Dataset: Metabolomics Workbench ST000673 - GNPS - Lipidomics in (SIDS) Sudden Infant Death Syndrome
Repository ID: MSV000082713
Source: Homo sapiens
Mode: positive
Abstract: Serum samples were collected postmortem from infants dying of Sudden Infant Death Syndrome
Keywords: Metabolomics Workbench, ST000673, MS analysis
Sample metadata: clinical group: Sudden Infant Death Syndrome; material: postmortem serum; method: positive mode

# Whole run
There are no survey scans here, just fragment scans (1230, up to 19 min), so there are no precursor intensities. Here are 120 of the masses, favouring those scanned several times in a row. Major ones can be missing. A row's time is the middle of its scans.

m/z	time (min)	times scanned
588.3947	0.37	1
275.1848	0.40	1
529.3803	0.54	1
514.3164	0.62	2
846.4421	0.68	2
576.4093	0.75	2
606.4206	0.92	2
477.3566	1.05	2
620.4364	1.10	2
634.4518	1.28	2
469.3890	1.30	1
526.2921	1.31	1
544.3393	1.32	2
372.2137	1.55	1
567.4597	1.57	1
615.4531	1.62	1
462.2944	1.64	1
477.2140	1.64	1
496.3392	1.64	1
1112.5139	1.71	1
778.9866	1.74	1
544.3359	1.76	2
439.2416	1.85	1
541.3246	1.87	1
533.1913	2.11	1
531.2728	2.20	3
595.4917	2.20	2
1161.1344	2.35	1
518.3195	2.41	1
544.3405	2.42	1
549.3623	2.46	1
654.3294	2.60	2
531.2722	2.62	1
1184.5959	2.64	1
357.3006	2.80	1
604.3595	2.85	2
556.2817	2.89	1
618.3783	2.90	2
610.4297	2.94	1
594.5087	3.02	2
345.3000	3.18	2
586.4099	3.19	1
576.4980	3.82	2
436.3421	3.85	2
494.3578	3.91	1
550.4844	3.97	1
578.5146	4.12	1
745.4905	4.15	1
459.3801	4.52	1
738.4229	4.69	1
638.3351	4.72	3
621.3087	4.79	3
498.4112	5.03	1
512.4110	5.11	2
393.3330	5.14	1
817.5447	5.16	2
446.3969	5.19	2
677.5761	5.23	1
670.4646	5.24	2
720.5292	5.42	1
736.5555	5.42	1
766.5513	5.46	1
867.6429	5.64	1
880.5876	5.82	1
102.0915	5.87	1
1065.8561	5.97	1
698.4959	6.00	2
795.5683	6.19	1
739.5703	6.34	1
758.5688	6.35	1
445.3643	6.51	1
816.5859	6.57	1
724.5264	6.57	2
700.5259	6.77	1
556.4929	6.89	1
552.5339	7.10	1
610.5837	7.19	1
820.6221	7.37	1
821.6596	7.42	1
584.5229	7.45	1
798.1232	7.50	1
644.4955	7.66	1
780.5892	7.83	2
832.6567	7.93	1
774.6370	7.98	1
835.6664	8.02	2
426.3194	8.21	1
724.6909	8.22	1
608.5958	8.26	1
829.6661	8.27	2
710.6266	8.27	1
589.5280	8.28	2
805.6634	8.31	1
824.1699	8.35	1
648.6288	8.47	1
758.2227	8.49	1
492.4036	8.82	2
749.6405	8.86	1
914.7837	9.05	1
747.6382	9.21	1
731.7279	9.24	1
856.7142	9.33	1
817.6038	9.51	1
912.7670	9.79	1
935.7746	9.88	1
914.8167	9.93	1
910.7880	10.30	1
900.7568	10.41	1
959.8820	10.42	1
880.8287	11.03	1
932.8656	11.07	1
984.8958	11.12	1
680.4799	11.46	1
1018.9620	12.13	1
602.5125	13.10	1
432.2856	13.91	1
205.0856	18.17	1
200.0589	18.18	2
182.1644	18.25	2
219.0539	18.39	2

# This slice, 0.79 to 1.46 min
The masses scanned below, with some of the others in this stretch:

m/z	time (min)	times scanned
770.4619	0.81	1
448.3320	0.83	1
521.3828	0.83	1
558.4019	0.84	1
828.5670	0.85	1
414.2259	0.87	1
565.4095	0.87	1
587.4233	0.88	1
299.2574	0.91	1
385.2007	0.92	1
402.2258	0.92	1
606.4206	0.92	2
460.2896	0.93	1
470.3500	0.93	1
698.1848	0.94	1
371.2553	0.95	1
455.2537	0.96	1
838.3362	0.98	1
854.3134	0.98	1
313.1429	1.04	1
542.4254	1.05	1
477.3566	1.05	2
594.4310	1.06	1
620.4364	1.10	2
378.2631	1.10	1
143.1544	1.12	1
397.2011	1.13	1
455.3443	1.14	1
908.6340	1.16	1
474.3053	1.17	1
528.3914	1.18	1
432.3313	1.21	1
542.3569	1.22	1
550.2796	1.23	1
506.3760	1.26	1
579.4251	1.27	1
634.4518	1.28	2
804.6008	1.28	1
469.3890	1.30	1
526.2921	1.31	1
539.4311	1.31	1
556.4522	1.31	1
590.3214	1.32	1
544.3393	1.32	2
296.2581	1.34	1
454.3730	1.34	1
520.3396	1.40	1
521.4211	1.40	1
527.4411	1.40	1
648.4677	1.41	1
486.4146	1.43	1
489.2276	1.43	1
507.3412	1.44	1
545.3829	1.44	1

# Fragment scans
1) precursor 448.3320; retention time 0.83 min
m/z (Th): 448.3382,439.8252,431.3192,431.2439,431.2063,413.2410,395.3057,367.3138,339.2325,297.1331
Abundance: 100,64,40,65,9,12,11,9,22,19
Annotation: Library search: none. No confident formula.

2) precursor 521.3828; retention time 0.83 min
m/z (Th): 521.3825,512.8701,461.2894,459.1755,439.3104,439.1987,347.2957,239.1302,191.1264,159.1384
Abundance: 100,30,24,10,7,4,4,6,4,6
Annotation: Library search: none. No confident formula. Low-mass fragments fit 159.1384 C9H19O2+.

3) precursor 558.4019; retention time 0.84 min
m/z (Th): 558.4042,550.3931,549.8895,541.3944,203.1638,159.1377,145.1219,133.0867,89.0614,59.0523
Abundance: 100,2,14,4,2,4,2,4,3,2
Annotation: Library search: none. No confident formula. Low-mass fragments fit 133.0867 C6H13O3+.

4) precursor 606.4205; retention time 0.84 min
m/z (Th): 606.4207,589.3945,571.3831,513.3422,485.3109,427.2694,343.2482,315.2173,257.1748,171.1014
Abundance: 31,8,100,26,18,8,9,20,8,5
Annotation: C31H60NO10+; most likely C31H56O10 as [M+NH4]+. No structure assigned. Estimated probability 0.74.
Fragment ions:
m/z 606.4207 precursor
m/z 589.3945 C31H57O10+ (NH3 lost)
m/z 571.3831 C31H55O9+ (H2O + NH3 lost)
m/z 513.3422 C28H49O8+
m/z 343.2482 C19H35O5+
m/z 315.2173 C17H31O5+
m/z 257.1748 C14H25O4+
m/z 171.1014 C9H15O3+

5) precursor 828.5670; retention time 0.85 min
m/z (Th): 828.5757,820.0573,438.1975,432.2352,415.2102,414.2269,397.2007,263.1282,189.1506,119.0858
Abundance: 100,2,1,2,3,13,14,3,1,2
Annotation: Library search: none. No confident formula. Low-mass fragments fit 119.0858 C9H11+.

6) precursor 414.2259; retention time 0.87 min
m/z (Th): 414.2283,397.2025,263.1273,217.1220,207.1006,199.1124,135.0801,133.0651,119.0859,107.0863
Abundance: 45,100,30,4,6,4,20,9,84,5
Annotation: Ion formula C24H32NO5+; adduct and structure open. Estimated probability 0.99.
Fragment ions:
m/z 414.2283 precursor
m/z 397.2025 C24H29O5+ (NH3 lost)
m/z 263.1273 C15H19O4+
m/z 217.1220 C14H17O2+
m/z 207.1006 C12H15O3+
m/z 135.0801 C9H11O+
m/z 133.0651 C9H9O+
m/z 119.0859 C9H11+
m/z 107.0863 C8H11+

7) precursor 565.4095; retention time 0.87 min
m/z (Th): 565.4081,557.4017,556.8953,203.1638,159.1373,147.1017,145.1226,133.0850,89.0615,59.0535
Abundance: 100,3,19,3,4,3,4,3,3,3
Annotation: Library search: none. No confident formula.

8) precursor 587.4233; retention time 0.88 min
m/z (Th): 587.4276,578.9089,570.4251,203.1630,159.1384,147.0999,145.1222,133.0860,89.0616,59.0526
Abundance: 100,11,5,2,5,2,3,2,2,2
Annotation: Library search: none. No confident formula. Low-mass fragments fit 159.1384 C9H19O2+.

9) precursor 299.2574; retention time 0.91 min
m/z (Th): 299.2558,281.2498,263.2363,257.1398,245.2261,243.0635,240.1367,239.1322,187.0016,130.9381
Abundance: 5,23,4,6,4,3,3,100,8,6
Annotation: Ion formula C18H35O3+; adduct and structure open. This scan alone may not settle the call. Some main peaks are unassigned, so the spectrum may be mixed.

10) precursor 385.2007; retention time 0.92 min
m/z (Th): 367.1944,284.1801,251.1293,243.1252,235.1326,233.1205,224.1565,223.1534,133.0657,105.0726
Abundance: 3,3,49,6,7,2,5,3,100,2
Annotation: C23H29O5+; most likely C23H28O5 as [M+H]+. No structure assigned. Estimated probability 0.85.
Fragment ions:
m/z 251.1293 C14H19O4+
m/z 235.1326 C14H19O3+
m/z 133.0657 C9H9O+

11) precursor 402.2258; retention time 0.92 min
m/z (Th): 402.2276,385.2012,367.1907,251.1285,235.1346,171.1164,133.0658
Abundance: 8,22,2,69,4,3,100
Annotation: Appears at about the same time as scan 10, and the two masses fit one molecule, C23H28O5, as [M+H]+ there and [M+NH4]+ here. The ion is then C23H32NO5+.
Fragment ions:
m/z 402.2276 precursor
m/z 385.2012 C23H29O5+ (NH3 lost)
m/z 251.1285 C14H19O4+
m/z 133.0658 C9H9O+

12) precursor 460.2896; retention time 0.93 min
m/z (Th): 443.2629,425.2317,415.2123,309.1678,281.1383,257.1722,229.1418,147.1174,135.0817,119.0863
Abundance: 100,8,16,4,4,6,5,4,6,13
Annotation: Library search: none. No confident formula. Precursor loses NH3 to 443.2629. Low-mass fragments fit 119.0863 C9H11+.

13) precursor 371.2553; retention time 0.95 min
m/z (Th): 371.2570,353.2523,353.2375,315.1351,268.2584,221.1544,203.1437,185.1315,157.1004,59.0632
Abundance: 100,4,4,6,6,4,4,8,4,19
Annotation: Best ion formula, uncertain: C24H35O3+. The call may need more than this one scan.

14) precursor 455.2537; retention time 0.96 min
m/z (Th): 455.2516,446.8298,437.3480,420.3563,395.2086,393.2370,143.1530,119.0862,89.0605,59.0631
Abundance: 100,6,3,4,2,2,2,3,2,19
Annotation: Best ion formula, uncertain: C26H35N2O5+. This ion alone may not settle the call.

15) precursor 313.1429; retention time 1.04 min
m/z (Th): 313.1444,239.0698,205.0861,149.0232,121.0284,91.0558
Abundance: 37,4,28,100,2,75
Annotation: [M+H]+ of C19H20O4; probably Benzyl butyl phthalate, CCCCOC(=O)c1ccccc1C(=O)OCc1ccccc1 or a near isomer. Estimated probability 0.81. Class: Benzene and substituted derivatives.
Candidates for C19H20O4 [M+H]+, with the chance of each:
Benzyl butyl phthalate, CCCCOC(=O)c1ccccc1C(=O)OCc1ccccc1, p=0.45
none of these, p=0.55
Fragment ions:
m/z 313.1444 precursor
m/z 205.0861 C12H13O3+
m/z 149.0232 C8H5O3+

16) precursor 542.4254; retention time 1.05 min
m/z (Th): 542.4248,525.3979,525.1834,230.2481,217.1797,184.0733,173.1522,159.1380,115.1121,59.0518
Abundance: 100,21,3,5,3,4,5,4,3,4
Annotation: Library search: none. No confident formula. Precursor loses NH3 to 525.3979.

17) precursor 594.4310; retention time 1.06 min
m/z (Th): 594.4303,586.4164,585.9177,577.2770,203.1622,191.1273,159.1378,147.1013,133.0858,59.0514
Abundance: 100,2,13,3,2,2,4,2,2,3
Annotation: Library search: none. No confident formula.

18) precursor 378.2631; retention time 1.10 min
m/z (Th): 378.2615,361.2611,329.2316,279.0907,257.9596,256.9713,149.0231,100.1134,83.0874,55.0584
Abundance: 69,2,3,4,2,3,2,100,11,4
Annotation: Best ion formula, uncertain: C22H36NO4+. This scan alone may not settle the call.

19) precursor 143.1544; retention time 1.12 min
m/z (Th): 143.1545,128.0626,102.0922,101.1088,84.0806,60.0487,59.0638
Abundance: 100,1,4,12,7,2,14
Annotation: Best ion formula, uncertain: C8H19N2+. This ion alone may not settle the call.

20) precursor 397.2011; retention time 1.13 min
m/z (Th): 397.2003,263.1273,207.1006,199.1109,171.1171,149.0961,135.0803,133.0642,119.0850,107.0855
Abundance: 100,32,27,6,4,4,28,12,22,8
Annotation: Best ion formula, uncertain: C24H29O5+. Estimated probability 0.58.
Candidates for C24H30O6 [M+H-H2O]+, with the chance of each:
Dimethyldibenzylidene sorbitol, Cc1ccc(C2OC3COC(c4ccc(C)c(C)c4)OC3C(C(O)CO)O2)cc1C, p=0.10
Cc1cc(C)cc(C2OC3COC(c4cc(C)cc(C)c4)OC3C(C(O)CO)O2)c1, p=0.03
none of these, p=0.87
Fragment ions:
m/z 397.2003 precursor
m/z 263.1273 C15H19O4+
m/z 207.1006 C12H15O3+
m/z 199.1109 C14H15O+
m/z 171.1171 C13H15+
m/z 149.0961 C10H13O+
m/z 135.0803 C9H11O+
m/z 133.0642 C9H9O+
m/z 119.0850 C9H11+
m/z 107.0855 C8H11+

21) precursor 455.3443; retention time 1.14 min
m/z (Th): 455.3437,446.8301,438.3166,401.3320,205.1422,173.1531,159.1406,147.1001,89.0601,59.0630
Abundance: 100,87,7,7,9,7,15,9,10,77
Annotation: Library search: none. No confident formula. Low-mass fragments fit 89.0601 C4H9O2+.

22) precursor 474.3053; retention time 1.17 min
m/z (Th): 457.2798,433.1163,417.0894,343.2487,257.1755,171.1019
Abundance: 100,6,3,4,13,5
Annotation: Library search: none. Ranked ion formulas (unconfirmed): C24H44NO8+, score 0.87. The first would be C24H40O8 as [M+NH4]+. Under C24H44NO8+: fragment formulas: 457.2798 C24H41O8+, 257.1755 C14H25O4+, 171.1019 C9H15O3+. Precursor loses NH3 to 457.2798.

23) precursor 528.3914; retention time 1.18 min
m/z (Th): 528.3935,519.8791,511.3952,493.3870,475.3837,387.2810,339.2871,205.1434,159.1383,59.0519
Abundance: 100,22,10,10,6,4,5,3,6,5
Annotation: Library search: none. No confident formula.

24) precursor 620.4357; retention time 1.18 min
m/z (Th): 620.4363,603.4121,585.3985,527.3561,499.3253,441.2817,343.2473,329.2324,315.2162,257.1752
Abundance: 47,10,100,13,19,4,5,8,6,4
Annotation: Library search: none. No confident formula. Precursor loses NH3 to 603.4121, H2O + NH3 to 585.3985.

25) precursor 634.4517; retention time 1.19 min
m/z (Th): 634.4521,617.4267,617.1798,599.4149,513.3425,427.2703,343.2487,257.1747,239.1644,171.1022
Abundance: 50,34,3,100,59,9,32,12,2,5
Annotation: C33H64NO10+; most likely C33H60O10 as [M+NH4]+. No structure assigned. Estimated probability 0.73.
Candidates for C33H60O10 [M+NH4]+, with the chance of each:
CC(C)(CO)COC(=O)CCCCCCCC(=O)OCC(C)(C)COC(=O)CCCCCCCC(=O)OCC(C)(C)CO (in silico), p=0.17
none of these, p=0.83
Fragment ions:
m/z 634.4521 precursor
m/z 617.4267 C33H61O10+ (NH3 lost)
m/z 599.4149 C33H59O9+ (H2O + NH3 lost)
m/z 343.2487 C19H35O5+
m/z 257.1747 C14H25O4+
m/z 171.1022 C9H15O3+

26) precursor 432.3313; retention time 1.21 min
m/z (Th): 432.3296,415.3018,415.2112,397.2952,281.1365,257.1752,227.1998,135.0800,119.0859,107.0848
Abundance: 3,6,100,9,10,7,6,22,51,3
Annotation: Best ion formula, uncertain: C23H46NO6+. Some main peaks are unassigned, so the spectrum may be mixed.

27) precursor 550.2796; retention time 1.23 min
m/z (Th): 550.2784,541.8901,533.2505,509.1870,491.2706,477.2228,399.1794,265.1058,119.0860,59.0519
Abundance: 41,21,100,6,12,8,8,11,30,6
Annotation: Best ion formula, uncertain: C32H40NO7+. Estimated probability 0.58.
Fragment ions:
m/z 550.2784 precursor
m/z 533.2505 C32H37O7+ (NH3 lost)
m/z 399.1794 C23H27O6+
m/z 265.1058 C14H17O5+
m/z 119.0860 C9H11+

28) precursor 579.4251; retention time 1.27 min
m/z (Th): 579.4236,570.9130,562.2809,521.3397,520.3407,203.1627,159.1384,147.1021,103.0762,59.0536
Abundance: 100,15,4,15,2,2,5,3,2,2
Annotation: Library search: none. No confident formula. Low-mass fragments fit 159.1384 C9H19O2+, 147.1021 C7H15O3+, 103.0762 C5H11O2+.

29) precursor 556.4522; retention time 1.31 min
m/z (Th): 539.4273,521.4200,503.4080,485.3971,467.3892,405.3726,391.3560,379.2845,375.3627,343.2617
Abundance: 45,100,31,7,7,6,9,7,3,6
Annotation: Best ion formula, uncertain: C32H62NO6+. Estimated probability 0.59.
Candidates for C32H58O6 [M+NH4]+, with the chance of each:
13,20-dioxodotriacontanedioic acid, O=C(O)CCCCCCCCCCCC(=O)CCCCCCC(=O)CCCCCCCCCCCC(=O)O, p=0.34
none of these, p=0.66
Fragment ions:
m/z 521.4200 C32H57O5+ (H2O + NH3 lost)
m/z 503.4080 C32H55O4+ (2 H2O + NH3 lost)
m/z 485.3971 C32H53O3+
m/z 467.3892 C32H51O2+
m/z 405.3726 C27H49O2+
m/z 391.3560 C26H47O2+

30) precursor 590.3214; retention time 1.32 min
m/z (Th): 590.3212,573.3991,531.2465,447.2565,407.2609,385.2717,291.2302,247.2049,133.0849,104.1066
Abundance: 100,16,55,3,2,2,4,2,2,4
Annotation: Likely the lipid LPC 22:6 (C30H50NO7P, [M+Na]+). Estimated probability 0.74.
Fragment ions:
m/z 590.3212 precursor
m/z 531.2465 C27H41NaO7P+ (C3H9N lost)
m/z 104.1066 C5H14NO+

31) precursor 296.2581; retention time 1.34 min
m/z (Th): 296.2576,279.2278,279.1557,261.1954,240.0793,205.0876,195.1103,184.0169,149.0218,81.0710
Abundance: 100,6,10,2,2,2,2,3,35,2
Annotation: Best ion formula, uncertain: C18H34NO2+. This scan alone may not settle the call.

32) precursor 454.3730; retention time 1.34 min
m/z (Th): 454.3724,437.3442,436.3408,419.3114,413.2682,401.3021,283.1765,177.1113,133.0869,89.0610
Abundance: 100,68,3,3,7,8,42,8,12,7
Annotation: Best ion formula, uncertain: C23H52NO7+. This scan alone may not settle the call.

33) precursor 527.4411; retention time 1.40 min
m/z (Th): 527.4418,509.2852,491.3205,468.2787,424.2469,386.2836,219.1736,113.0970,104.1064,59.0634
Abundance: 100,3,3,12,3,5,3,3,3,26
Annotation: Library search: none. No confident formula. Low-mass fragments fit 113.0970 C7H13O+, 104.1064 C5H14NO+.

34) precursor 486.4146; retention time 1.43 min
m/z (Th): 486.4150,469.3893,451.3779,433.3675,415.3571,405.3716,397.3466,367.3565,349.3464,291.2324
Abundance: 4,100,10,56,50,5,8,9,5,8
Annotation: Formula only (level 4): C28H52O5, [M+NH4]+.
Fragment ions:
m/z 486.4150 precursor
m/z 469.3893 C28H53O5+ (NH3 lost)
m/z 451.3779 C28H51O4+ (H2O + NH3 lost)
m/z 433.3675 C28H49O3+ (2 H2O + NH3 lost)
m/z 415.3571 C28H47O2+
m/z 405.3716 C27H49O2+
m/z 397.3466 C28H45O+
m/z 367.3565 C24H47O2+
m/z 349.3464 C24H45O+

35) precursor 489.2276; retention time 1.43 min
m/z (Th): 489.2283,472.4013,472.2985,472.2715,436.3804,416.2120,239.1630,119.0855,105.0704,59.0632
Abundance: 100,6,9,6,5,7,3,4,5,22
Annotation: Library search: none. No confident formula. Low-mass fragments fit 119.0855 C9H11+, 105.0704 C8H9+.

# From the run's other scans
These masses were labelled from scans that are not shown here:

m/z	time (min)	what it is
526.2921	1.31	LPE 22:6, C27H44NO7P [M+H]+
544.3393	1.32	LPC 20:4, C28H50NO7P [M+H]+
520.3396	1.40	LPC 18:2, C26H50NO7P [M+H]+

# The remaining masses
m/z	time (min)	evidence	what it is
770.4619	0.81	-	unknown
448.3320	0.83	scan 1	unknown
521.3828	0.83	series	likely an ethoxylated polymer, one of a series 44.026 Da apart in neutral mass
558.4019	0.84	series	likely an ethoxylated polymer, one of a series 44.026 Da apart in neutral mass
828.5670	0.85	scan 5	unknown
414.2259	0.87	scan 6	C24H32NO5+
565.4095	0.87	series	likely an ethoxylated polymer, one of a series 44.026 Da apart in neutral mass
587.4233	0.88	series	likely an ethoxylated polymer, one of a series 44.026 Da apart in neutral mass
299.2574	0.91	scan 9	probably C18H35O3+ (the spectrum may be mixed)
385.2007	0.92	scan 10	probably C23H28O5 [M+H]+
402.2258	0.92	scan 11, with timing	probably [M+NH4]+ of the molecule that gives 385.2007 (C23H28O5)
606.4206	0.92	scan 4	probably C31H56O10 [M+NH4]+
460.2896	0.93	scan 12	unknown
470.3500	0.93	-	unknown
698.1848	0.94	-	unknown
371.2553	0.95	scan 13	tentatively C24H35O3+
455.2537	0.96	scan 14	tentatively C26H35N2O5+
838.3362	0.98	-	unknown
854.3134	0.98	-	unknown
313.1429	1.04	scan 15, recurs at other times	likely Benzyl butyl phthalate or an isomer, C19H20O4 [M+H]+, usually a lab contaminant (perhaps background, or a peak's tail)
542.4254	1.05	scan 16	unknown
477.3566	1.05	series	likely an ethoxylated polymer, one of a series 44.026 Da apart in neutral mass
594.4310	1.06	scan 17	unknown
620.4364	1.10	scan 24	unknown
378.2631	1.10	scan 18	tentatively C22H36NO4+
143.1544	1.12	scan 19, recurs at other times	tentatively C8H19N2+ (perhaps background, or a peak's tail)
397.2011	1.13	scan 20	tentatively C24H29O5+
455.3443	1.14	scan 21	unknown
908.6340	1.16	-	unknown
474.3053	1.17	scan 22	unknown
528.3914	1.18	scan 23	unknown
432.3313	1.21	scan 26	tentatively C23H46NO6+ (the spectrum may be mixed)
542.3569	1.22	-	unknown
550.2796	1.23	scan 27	tentatively C32H40NO7+
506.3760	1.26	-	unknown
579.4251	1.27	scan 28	unknown
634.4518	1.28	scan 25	probably C33H60O10 [M+NH4]+
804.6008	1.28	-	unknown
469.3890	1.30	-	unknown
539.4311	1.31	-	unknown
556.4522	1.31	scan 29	tentatively C32H62NO6+
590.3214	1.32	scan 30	likely LPC 22:6, C30H50NO7P [M+Na]+
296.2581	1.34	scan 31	tentatively C18H34NO2+
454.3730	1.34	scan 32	tentatively C23H52NO7+
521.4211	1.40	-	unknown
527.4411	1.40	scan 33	unknown
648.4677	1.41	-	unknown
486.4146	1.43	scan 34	probably C28H52O5 [M+NH4]+
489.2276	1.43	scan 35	unknown
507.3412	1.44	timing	probably [M+K]+ of the molecule that gives 486.4146 (C28H52O5)
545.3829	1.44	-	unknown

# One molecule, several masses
- At 0.92 min, 2 masses probably come from one molecule, C23H28O5: 385.2007 [M+H]+ and 402.2258 [M+NH4]+.
- At 1.43 min, 2 masses probably come from one molecule, C28H52O5: 486.4146 [M+NH4]+ and 507.3412 [M+K]+.